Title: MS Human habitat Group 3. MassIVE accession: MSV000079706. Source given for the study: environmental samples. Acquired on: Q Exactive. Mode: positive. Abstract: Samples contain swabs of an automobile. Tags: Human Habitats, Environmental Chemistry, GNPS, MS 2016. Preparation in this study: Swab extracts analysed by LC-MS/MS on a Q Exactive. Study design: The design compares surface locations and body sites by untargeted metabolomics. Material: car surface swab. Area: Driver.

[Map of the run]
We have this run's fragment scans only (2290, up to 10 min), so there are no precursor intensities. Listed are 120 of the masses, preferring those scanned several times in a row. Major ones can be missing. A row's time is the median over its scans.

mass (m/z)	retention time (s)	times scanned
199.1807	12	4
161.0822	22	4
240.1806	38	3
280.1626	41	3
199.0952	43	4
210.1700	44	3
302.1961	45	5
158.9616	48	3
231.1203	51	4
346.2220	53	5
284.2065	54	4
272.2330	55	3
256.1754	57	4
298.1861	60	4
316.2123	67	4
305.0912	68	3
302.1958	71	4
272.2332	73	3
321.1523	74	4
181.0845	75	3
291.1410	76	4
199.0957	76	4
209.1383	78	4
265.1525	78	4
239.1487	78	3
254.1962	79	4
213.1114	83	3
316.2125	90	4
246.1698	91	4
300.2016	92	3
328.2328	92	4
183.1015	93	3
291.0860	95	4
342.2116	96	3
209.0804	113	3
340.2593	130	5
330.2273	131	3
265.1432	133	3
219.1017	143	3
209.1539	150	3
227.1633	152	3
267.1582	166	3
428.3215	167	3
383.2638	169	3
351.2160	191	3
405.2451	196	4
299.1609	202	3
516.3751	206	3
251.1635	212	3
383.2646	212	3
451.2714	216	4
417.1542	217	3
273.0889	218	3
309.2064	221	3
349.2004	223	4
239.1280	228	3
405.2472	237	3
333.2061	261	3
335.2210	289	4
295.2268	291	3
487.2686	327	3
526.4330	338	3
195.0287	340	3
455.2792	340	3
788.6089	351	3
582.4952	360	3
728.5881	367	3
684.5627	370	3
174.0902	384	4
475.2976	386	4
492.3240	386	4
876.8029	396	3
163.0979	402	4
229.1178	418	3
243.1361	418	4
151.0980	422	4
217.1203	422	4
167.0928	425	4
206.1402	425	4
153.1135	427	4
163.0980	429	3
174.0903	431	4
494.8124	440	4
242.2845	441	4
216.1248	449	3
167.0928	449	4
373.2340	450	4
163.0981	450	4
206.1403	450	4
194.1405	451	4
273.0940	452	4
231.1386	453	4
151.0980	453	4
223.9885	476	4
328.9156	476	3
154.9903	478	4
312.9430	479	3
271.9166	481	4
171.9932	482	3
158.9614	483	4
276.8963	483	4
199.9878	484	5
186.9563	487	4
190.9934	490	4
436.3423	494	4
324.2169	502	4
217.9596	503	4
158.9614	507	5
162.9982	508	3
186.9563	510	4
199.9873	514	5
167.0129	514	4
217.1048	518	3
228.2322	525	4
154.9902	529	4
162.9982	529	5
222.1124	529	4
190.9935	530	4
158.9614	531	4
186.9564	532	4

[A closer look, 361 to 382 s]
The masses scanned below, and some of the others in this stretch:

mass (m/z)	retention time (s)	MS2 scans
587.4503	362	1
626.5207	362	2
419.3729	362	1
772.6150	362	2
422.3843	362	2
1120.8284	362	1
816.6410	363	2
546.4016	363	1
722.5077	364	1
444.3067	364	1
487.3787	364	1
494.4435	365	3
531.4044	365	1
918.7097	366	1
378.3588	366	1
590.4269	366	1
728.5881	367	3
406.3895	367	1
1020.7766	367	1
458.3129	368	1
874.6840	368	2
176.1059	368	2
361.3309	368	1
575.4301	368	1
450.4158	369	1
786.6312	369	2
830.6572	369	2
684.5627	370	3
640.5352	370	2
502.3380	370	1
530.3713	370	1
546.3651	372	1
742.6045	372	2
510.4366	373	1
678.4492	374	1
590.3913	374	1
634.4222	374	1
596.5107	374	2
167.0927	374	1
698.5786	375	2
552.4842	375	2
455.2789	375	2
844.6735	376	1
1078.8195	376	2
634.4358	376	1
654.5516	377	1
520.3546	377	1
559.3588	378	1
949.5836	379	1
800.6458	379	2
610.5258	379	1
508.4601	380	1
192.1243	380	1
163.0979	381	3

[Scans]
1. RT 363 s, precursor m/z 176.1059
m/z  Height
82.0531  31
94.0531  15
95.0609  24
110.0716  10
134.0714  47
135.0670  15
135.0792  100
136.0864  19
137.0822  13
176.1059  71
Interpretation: Ion formula probably C11H14NO+. This scan alone may not settle the call.

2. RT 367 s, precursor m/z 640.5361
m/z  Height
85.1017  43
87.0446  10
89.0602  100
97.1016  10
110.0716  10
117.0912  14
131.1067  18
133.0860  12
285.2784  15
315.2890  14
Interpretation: C34H74NO9+; most likely C34H70O9 as [M+NH4]+. No structure assigned. Confidence 0.95.
Peak assignments: 85.1017 = C6H13+; 87.0446 = C4H7O2+; 97.1016 = C7H13+; 117.0912 = C6H13O2+; 131.1067 = C7H15O2+; 285.2784 = C18H37O2+; 315.2890 = C19H39O3+
Candidates for C34H70O9 [M+NH4]+, with the chance of each: 0.10 CCCCCCCCCCCCOCC(C)OCC(C)OCC(C)OCC(C)OCC(C)OCC(C)OCCOCCO; 0.90 not listed

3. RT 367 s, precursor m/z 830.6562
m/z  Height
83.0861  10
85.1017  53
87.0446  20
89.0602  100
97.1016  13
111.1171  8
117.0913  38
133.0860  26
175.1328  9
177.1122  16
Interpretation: C43H92NO13+; most likely C43H88O13 as [M+NH4]+. No structure assigned. Confidence 0.94.
Peak assignments: 83.0861 = C6H11+; 85.1017 = C6H13+; 87.0446 = C4H7O2+; 89.0602 = C4H9O2+; 97.1016 = C7H13+; 111.1171 = C8H15+; 117.0913 = C6H13O2+; 175.1328 = C9H19O3+; 177.1122 = C8H17O4+

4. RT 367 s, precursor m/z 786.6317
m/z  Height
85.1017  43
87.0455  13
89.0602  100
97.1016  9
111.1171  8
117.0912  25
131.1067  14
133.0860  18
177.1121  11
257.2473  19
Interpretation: [M+NH4]+ of C41H84O12; a weak lead is CCCCCCCCCCCCCCOCC(C)OCC(C)OCC(C)OCC(C)OCC(C)OCCOCCOCCOCCOCCOCCO or something close to it. Confidence 0.51. Likely class: Organooxygen compounds.
Peak assignments: 85.1017 = C6H13+; 97.1016 = C7H13+; 111.1171 = C8H15+; 117.0912 = C6H13O2+; 131.1067 = C7H15O2+; 257.2473 = C16H33O2+
Candidates for C41H84O12 [M+NH4]+, with the chance of each: 0.12 CCCCCCCCCCCCCCOCC(C)OCC(C)OCC(C)OCC(C)OCC(C)OCCOCCOCCOCCOCCOCCO; 0.88 not listed

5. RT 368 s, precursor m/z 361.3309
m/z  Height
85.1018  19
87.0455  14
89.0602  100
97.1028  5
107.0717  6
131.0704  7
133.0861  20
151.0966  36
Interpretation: [M+H]+ of C21H44O4; a weak lead is 2-[2-(2-pentadecoxyethoxy)ethoxy]ethanol, CCCCCCCCCCCCCCCOCCOCCOCCO or something close to it. Confidence 0.54. Likely class: Organooxygen compounds.
Peak assignments: 85.1018 = C6H13+; 131.0704 = C6H11O3+; 151.0966 = C6H15O4+

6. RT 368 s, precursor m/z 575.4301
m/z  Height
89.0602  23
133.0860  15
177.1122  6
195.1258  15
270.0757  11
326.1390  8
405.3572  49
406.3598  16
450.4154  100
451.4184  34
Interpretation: Low-mass fragments fit 89.0602 C4H9O2+.

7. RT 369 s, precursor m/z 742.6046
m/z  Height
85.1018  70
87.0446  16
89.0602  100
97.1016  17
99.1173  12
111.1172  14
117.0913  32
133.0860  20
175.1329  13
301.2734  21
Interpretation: C39H84NO11+; most likely C39H80O11 as [M+NH4]+. No structure assigned. Confidence 0.86. Likely class: Organooxygen compounds.
Peak assignments: 85.1018 = C6H13+; 87.0446 = C4H7O2+; 97.1016 = C7H13+; 99.1173 = C7H15+; 111.1172 = C8H15+; 117.0913 = C6H13O2+; 175.1329 = C9H19O3+; 301.2734 = C18H37O3+

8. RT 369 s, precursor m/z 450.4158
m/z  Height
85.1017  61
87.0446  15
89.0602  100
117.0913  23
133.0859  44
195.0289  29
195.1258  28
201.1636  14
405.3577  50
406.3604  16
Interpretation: Neutral losses: C2H7N to 405.3577. Low-mass fragments fit 117.0913 C6H13O2+, 89.0602 C4H9O2+, 87.0446 C4H7O2+, 85.1017 C6H13+.

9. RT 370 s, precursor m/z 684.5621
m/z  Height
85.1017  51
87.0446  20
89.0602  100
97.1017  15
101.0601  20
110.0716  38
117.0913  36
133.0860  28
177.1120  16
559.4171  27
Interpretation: C36H78NO10+; most likely C36H74O10 as [M+NH4]+. No structure assigned. Confidence 0.75.
Peak assignments: 85.1017 = C6H13+; 87.0446 = C4H7O2+; 97.1017 = C7H13+; 101.0601 = C5H9O2+; 117.0913 = C6H13O2+
Candidates for C36H74O10 [M+NH4]+, with the chance of each: 0.44 CCCCCCCCCCCCCCCCCCOCCOCCOCCOCCOCCOCCOCCOCCOCCO; 0.56 not listed

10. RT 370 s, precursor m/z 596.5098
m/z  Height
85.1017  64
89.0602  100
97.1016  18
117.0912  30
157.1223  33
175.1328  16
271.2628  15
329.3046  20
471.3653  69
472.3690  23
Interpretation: C32H70NO8+; most likely C32H66O8 as [M+NH4]+. No structure assigned. Confidence 0.80. Likely class: Organooxygen compounds.
Peak assignments: 85.1017 = C6H13+; 97.1016 = C7H13+; 117.0912 = C6H13O2+; 157.1223 = C9H17O2+; 175.1328 = C9H19O3+; 271.2628 = C17H35O2+
Candidates for C32H66O8 [M+NH4]+, with the chance of each: 0.26 CCCCCCCCCCCCCCOCC(C)OCC(C)OCC(C)OCC(C)OCCOCCOCCO; 0.74 not listed

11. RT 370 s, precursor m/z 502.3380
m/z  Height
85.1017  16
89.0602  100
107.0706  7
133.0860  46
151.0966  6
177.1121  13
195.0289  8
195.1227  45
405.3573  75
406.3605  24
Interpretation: [M+NH4]+ of C23H48O8S; a weak lead is CCCCCCCCCCCCCCCOCCOCCOCCOCCOS(=O)(=O)O or something close to it. Confidence 0.65.
Peak assignments: 85.1017 = C6H13+; 89.0602 = C4H9O2+; 107.0706 = C4H11O3+; 151.0966 = C6H15O4+; 177.1121 = C8H17O4+; 195.1227 = C8H19O5+; 405.3573 = C23H49O5+ (H3NO3S lost)

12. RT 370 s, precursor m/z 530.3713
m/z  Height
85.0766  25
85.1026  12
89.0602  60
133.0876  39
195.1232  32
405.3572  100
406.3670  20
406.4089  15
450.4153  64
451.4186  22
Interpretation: Neutral losses: SO3 to 450.4153. Low-mass fragments fit 89.0602 C4H9O2+, 85.0766 C4H9N2+.

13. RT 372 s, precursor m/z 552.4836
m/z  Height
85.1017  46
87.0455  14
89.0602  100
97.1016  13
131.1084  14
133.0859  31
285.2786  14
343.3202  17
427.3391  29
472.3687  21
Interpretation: C30H66NO7+; most likely C30H62O7 as [M+NH4]+. No structure assigned. Confidence 0.97. Likely class: Organooxygen compounds.
Peak assignments: 85.1017 = C6H13+; 97.1016 = C7H13+; 285.2786 = C18H37O2+
Candidates for C30H62O7 [M+NH4]+, with the chance of each: 0.22 CCCCCCCCCCCCCCCOCC(C)OCC(C)OCC(C)OCCOCCOCCO; 0.06 CCCCCCCCCCCCCCOCC(C)OCC(C)OCC(C)OCC(C)OCCOCCO; 0.72 not listed

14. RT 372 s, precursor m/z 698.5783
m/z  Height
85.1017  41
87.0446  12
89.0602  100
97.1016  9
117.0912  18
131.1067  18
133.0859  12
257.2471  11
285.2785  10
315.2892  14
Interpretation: C37H80NO10+; most likely C37H76O10 as [M+NH4]+. No structure assigned. Confidence 0.81. Likely class: Organooxygen compounds.
Peak assignments: 85.1017 = C6H13+; 87.0446 = C4H7O2+; 97.1016 = C7H13+; 117.0912 = C6H13O2+; 131.1067 = C7H15O2+; 257.2471 = C16H33O2+; 285.2785 = C18H37O2+; 315.2892 = C19H39O3+
Candidates for C37H76O10 [M+NH4]+, with the chance of each: 0.10 CCCCCCCCCCCCCCOCC(C)OCC(C)OCC(C)OCC(C)OCC(C)OCCOCCOCCOCCO; 0.90 not listed

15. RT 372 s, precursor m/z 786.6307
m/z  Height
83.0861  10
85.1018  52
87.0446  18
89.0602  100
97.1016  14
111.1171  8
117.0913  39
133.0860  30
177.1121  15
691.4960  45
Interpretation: [M+NH4]+ of C41H84O12; a weak lead is CCCCCCCCCCCCCCOCC(C)OCC(C)OCC(C)OCC(C)OCC(C)OCCOCCOCCOCCOCCOCCO or something close to it. Confidence 0.51. Likely class: Organooxygen compounds.
Peak assignments: 83.0861 = C6H11+; 85.1018 = C6H13+; 87.0446 = C4H7O2+; 97.1016 = C7H13+; 111.1171 = C8H15+; 117.0913 = C6H13O2+
Candidates for C41H84O12 [M+NH4]+, with the chance of each: 0.12 CCCCCCCCCCCCCCOCC(C)OCC(C)OCC(C)OCC(C)OCC(C)OCCOCCOCCOCCOCCOCCO; 0.88 not listed

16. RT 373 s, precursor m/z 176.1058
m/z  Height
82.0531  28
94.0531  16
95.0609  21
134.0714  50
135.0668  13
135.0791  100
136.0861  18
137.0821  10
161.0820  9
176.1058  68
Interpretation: Low-mass fragments fit 135.0668 C6H7N4+, 134.0714 C7H8N3+.

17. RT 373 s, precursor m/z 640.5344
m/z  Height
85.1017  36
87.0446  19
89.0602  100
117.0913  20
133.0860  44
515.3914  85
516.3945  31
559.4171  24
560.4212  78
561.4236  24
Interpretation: C34H74NO9+; most likely C34H70O9 as [M+NH4]+. No structure assigned.

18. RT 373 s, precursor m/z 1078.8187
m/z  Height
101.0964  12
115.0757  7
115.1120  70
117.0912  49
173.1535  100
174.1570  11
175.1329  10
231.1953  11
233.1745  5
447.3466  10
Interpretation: Low-mass fragments fit 117.0912 C6H13O2+, 115.1120 C7H15O+, 115.0757 C6H11O2+, 101.0964 C6H13O+.

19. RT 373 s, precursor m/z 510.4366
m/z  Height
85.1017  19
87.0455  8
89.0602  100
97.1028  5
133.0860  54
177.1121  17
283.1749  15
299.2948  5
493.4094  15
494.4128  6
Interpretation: [M+NH4]+ of C27H56O7; a weak lead is CCCCCCCCCCCCCCCOCCOCCOCCOCCOCCOCCO or something close to it. Confidence 0.51. Likely class: Organooxygen compounds.
Peak assignments: 85.1017 = C6H13+; 283.1749 = C12H27O7+; 493.4094 = C27H57O7+ (NH3 lost)

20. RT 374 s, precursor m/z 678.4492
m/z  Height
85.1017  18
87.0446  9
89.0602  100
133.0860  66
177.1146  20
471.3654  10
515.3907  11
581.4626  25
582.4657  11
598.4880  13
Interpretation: Ion formula probably C31H68NO12S+. This scan alone may not settle the call. Confidence 0.56.
Peak assignments: 85.1017 = C6H13+; 87.0446 = C4H7O2+; 89.0602 = C4H9O2+; 177.1146 = C11H15NO+•; 581.4626 = C31H65O9+ (H3NO3S lost)

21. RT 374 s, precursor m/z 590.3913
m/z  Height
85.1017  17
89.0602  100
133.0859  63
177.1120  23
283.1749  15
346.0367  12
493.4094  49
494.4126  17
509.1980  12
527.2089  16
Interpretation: Ion formula probably C27H60NO10S+. Confidence 0.63.
Peak assignments: 85.1017 = C6H13+; 89.0602 = C4H9O2+; 177.1120 = C8H17O4+; 283.1749 = C12H27O7+; 493.4094 = C27H57O7+ (H3NO3S lost)
Candidates for C27H56O10S [M+NH4]+, with the chance of each: 0.49 CCCCCCCCCCCCCCCOCCOCCOCCOCCOCCOCCOS(=O)(=O)O; 0.51 not listed

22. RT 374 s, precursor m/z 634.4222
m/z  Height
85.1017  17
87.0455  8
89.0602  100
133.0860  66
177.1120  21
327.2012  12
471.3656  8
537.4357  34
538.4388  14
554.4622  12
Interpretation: C29H64NO11S+; most likely C29H60O11S as [M+NH4]+. No structure assigned. This scan alone may not settle the call. Confidence 0.73.
Peak assignments: 85.1017 = C6H13+; 89.0602 = C4H9O2+; 177.1120 = C8H17O4+; 327.2012 = C14H31O8+; 537.4357 = C29H61O8+ (H3NO3S lost)
Candidates for C29H60O11S [M+NH4]+, with the chance of each: 0.11 CCCCCCCCCCCCCCCOCCOCCOCCOCCOCCOCCOCCOS(=O)(=O)O (in silico); 0.89 not listed

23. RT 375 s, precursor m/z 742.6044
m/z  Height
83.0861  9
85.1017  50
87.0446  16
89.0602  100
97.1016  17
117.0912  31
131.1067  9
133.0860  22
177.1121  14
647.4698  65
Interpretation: C39H84NO11+; most likely C39H80O11 as [M+NH4]+. No structure assigned. Confidence 0.81. Likely class: Organooxygen compounds. This scan alone may not settle the call.
Peak assignments: 83.0861 = C6H11+; 85.1017 = C6H13+; 87.0446 = C4H7O2+; 97.1016 = C7H13+; 117.0912 = C6H13O2+; 131.1067 = C7H15O2+

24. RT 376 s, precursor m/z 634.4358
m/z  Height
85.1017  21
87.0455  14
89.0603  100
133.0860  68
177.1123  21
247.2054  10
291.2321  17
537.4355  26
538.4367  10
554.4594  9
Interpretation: Low-mass fragments fit 89.0603 C4H9O2+, 85.1017 C6H13+.

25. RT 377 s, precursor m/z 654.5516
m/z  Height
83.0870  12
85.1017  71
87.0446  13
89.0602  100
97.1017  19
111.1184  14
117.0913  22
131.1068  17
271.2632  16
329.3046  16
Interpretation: C35H76NO9+; most likely C35H72O9 as [M+NH4]+. No structure assigned. Confidence 0.83. Likely class: Organooxygen compounds.
Peak assignments: 85.1017 = C6H13+; 87.0446 = C4H7O2+; 97.1017 = C7H13+; 117.0913 = C6H13O2+; 131.1068 = C7H15O2+; 271.2632 = C17H35O2+; 329.3046 = C20H41O3+
Candidates for C35H72O9 [M+NH4]+, with the chance of each: 0.12 CCCCCCCCCCCCCCOCCOCCOCCOC(C)COC(C)COC(C)COC(C)COC(C)CO (in silico); 0.88 not listed

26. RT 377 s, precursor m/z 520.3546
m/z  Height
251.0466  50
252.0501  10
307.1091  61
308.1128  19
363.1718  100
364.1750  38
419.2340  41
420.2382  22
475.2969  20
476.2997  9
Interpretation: [M+NH4]+ of C30H47O4P; best candidate, uncertain: bis(2,4-ditert-butylphenyl) ethyl phosphate, CCOP(=O)(Oc1ccc(C(C)(C)C)cc1C(C)(C)C)Oc1ccc(C(C)(C)C)cc1C(C)(C)C. Confidence 0.67.
Peak assignments: 251.0466 = C12H12O4P+; 307.1091 = C16H20O4P+; 363.1718 = C20H28O4P+; 419.2340 = C24H36O4P+; 475.2969 = C28H44O4P+ (C2H7N lost)
Candidates for C30H47O4P [M+NH4]+, with the chance of each: 0.67 bis(2,4-ditert-butylphenyl) ethyl phosphate, CCOP(=O)(Oc1ccc(C(C)(C)C)cc1C(C)(C)C)Oc1ccc(C(C)(C)C)cc1C(C)(C)C; 0.33 not listed

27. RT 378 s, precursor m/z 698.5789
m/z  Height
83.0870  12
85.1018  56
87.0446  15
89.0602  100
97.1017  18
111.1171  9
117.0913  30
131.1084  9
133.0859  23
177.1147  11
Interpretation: C37H80NO10+; most likely C37H76O10 as [M+NH4]+. No structure assigned. Confidence 0.72.
Peak assignments: 85.1018 = C6H13+; 87.0446 = C4H7O2+; 97.1017 = C7H13+; 111.1171 = C8H15+; 117.0913 = C6H13O2+
Candidates for C37H76O10 [M+NH4]+, with the chance of each: 0.47 CCCCCCCCCCCCCCOCC(C)OCC(C)OCC(C)OCC(C)OCC(C)OCCOCCOCCOCCO; 0.09 CCCCCCCCCCCCCCCOCC(C)OCC(C)OCC(C)OCC(C)OCCOCCOCCOCCOCCO; 0.44 not listed

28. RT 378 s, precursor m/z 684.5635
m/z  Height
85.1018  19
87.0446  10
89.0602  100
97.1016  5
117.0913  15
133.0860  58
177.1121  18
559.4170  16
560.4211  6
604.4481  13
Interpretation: [M+NH4]+ of C36H74O10; a weak lead is CCCCCCCCCCCCCCCCCCOCCOCCOCCOCCOCCOCCOCCOCCOCCO or something close to it. Confidence 0.51. Likely class: Organooxygen compounds.
Peak assignments: 85.1018 = C6H13+; 87.0446 = C4H7O2+; 97.1016 = C7H13+; 117.0913 = C6H13O2+

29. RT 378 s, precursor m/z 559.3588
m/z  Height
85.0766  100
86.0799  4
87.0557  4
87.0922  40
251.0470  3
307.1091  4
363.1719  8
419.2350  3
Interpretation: Low-mass fragments fit 87.0922 C4H11N2+, 85.0766 C4H9N2+.

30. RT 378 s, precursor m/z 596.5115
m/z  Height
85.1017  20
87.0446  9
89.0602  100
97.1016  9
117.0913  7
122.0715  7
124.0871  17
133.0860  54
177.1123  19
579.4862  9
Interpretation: [M+NH4]+ of C32H66O8; a weak lead is CCCCCCCCCCCCCCCCCCOCCOCCOCCOCCOCCOCCOCCO or something close to it. Confidence 0.66. Likely class: Organooxygen compounds.
Peak assignments: 85.1017 = C6H13+; 87.0446 = C4H7O2+; 97.1016 = C7H13+; 117.0913 = C6H13O2+; 579.4862 = C32H67O8+ (NH3 lost)

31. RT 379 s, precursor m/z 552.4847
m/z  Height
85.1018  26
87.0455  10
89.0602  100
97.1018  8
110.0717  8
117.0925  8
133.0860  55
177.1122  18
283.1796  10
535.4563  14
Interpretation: [M+NH4]+ of C30H62O7; probably CCCCCCCCCCCCCCCCCCOCCOCCOCCOCCOCCOCCO or a near isomer. Confidence 0.71.
Peak assignments: 85.1018 = C6H13+; 97.1018 = C7H13+; 535.4563 = C30H63O7+ (NH3 lost)

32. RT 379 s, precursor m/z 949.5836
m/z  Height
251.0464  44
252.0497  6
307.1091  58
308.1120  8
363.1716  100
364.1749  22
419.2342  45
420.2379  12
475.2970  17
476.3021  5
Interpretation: Ion formula probably C56H87O8P2+. Confidence 0.68.
Peak assignments: 251.0464 = C12H12O4P+; 307.1091 = C16H20O4P+

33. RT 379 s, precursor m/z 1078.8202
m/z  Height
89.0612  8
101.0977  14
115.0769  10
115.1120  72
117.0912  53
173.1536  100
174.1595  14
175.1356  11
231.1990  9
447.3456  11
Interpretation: Low-mass fragments fit 117.0912 C6H13O2+, 115.1120 C7H15O+.

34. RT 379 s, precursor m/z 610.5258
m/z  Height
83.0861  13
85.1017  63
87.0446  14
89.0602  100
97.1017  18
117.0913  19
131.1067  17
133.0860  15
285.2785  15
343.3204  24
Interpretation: Ion formula probably C33H72NO8+. Confidence 0.66.
Peak assignments: 83.0861 = C6H11+; 85.1017 = C6H13+; 87.0446 = C4H7O2+; 97.1017 = C7H13+; 117.0913 = C6H13O2+; 131.1067 = C7H15O2+; 285.2785 = C18H37O2+
Candidates for C33H68O8 [M+NH4]+, with the chance of each: 0.11 CCCCCCCCCCCCCCOCC(C)OCC(C)OCC(C)OCC(C)OCC(C)OCCOCCO; 0.03 CCCCCCCCCCCCCCOCCOCCOC(C)COC(C)COC(C)COC(C)COC(C)CO (in silico); 0.86 not listed

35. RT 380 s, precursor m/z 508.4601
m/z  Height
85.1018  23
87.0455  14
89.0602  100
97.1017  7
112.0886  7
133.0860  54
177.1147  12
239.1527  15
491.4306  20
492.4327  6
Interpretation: Low-mass fragments fit 97.1017 C7H13+, 89.0602 C4H9O2+, 85.1018 C6H13+.

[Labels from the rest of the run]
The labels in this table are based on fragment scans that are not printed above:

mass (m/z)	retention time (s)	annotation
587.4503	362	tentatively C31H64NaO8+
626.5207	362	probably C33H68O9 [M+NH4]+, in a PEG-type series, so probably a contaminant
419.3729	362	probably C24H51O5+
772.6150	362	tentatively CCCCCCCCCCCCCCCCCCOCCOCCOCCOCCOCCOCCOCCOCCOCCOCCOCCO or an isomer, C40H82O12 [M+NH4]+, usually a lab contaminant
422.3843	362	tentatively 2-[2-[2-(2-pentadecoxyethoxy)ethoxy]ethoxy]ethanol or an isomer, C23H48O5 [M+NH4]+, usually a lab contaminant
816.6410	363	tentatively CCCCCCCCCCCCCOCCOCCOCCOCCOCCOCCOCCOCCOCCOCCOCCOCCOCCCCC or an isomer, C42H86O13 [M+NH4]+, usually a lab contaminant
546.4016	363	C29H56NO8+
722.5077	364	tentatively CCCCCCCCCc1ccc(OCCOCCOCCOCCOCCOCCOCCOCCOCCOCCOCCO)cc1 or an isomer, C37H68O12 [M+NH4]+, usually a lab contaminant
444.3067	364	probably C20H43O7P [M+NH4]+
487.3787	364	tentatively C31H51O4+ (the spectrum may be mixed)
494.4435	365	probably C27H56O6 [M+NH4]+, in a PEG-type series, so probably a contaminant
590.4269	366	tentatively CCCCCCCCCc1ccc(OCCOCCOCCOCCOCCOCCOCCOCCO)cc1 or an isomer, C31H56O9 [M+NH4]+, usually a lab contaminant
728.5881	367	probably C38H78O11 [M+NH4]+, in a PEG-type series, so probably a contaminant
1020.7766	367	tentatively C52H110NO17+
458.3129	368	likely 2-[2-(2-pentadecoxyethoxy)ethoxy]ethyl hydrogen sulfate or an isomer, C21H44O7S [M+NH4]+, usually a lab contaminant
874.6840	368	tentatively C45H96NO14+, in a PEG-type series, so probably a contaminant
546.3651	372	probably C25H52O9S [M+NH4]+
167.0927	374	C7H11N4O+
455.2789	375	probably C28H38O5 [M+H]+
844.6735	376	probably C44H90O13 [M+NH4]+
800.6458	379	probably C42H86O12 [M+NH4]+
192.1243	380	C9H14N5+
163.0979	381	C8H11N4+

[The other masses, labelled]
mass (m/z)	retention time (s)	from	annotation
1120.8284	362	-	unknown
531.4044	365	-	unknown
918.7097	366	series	likely an ethoxylated polymer, one of a series 44.026 Da apart in neutral mass
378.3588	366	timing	probably [M+NH4]+ of the molecule that gives 361.3309 (tentatively 2-[2-(2-pentadecoxyethoxy)ethoxy]ethanol or an isomer), usually a lab contaminant
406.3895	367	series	likely an ethoxylated polymer, one of a series 44.026 Da apart in neutral mass
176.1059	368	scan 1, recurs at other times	tentatively C11H14NO+ (perhaps background, or a peak's tail)
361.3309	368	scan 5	tentatively 2-[2-(2-pentadecoxyethoxy)ethoxy]ethanol or an isomer, C21H44O4 [M+H]+, usually a lab contaminant
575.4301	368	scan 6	unknown
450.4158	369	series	likely an ethoxylated polymer, one of a series 44.026 Da apart in neutral mass
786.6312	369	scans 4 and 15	tentatively CCCCCCCCCCCCCCOCC(C)OCC(C)OCC(C)OCC(C)OCC(C)OCCOCCOCCOCCOCCOCCO or an isomer, C41H84O12 [M+NH4]+, usually a lab contaminant
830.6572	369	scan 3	probably C43H88O13 [M+NH4]+, in a PEG-type series, so probably a contaminant
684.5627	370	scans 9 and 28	tentatively CCCCCCCCCCCCCCCCCCOCCOCCOCCOCCOCCOCCOCCOCCOCCO or an isomer, C36H74O10 [M+NH4]+, usually a lab contaminant
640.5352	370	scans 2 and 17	probably C34H70O9 [M+NH4]+, in a PEG-type series, so probably a contaminant
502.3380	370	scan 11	tentatively CCCCCCCCCCCCCCCOCCOCCOCCOCCOS(=O)(=O)O or an isomer, C23H48O8S [M+NH4]+, usually a lab contaminant
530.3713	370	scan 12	unknown
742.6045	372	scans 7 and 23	probably C39H80O11 [M+NH4]+, in a PEG-type series, so probably a contaminant
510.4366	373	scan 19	tentatively CCCCCCCCCCCCCCCOCCOCCOCCOCCOCCOCCO or an isomer, C27H56O7 [M+NH4]+, usually a lab contaminant
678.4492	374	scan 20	tentatively C31H68NO12S+
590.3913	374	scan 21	tentatively C27H60NO10S+
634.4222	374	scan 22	probably C29H60O11S [M+NH4]+
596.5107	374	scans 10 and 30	tentatively CCCCCCCCCCCCCCCCCCOCCOCCOCCOCCOCCOCCOCCO or an isomer, C32H66O8 [M+NH4]+, usually a lab contaminant
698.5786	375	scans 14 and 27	probably C37H76O10 [M+NH4]+, in a PEG-type series, so probably a contaminant
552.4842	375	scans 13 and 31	likely CCCCCCCCCCCCCCCCCCOCCOCCOCCOCCOCCOCCO or an isomer, C30H62O7 [M+NH4]+, usually a lab contaminant
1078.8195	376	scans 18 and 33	unknown
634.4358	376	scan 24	unknown
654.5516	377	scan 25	probably C35H72O9 [M+NH4]+, in a PEG-type series, so probably a contaminant
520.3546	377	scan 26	tentatively bis(2,4-ditert-butylphenyl) ethyl phosphate, C30H47O4P [M+NH4]+, usually a lab contaminant
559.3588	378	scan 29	unknown
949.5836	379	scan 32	tentatively C56H87O8P2+
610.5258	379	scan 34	tentatively C33H72NO8+, in a PEG-type series, so probably a contaminant
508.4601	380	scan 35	unknown

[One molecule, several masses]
- At 368 s, 2 masses probably come from one molecule, tentatively 2-[2-(2-pentadecoxyethoxy)ethoxy]ethanol or an isomer (C21H44O4), usually a lab contaminant: 361.3309 [M+H]+ and 378.3588 [M+NH4]+.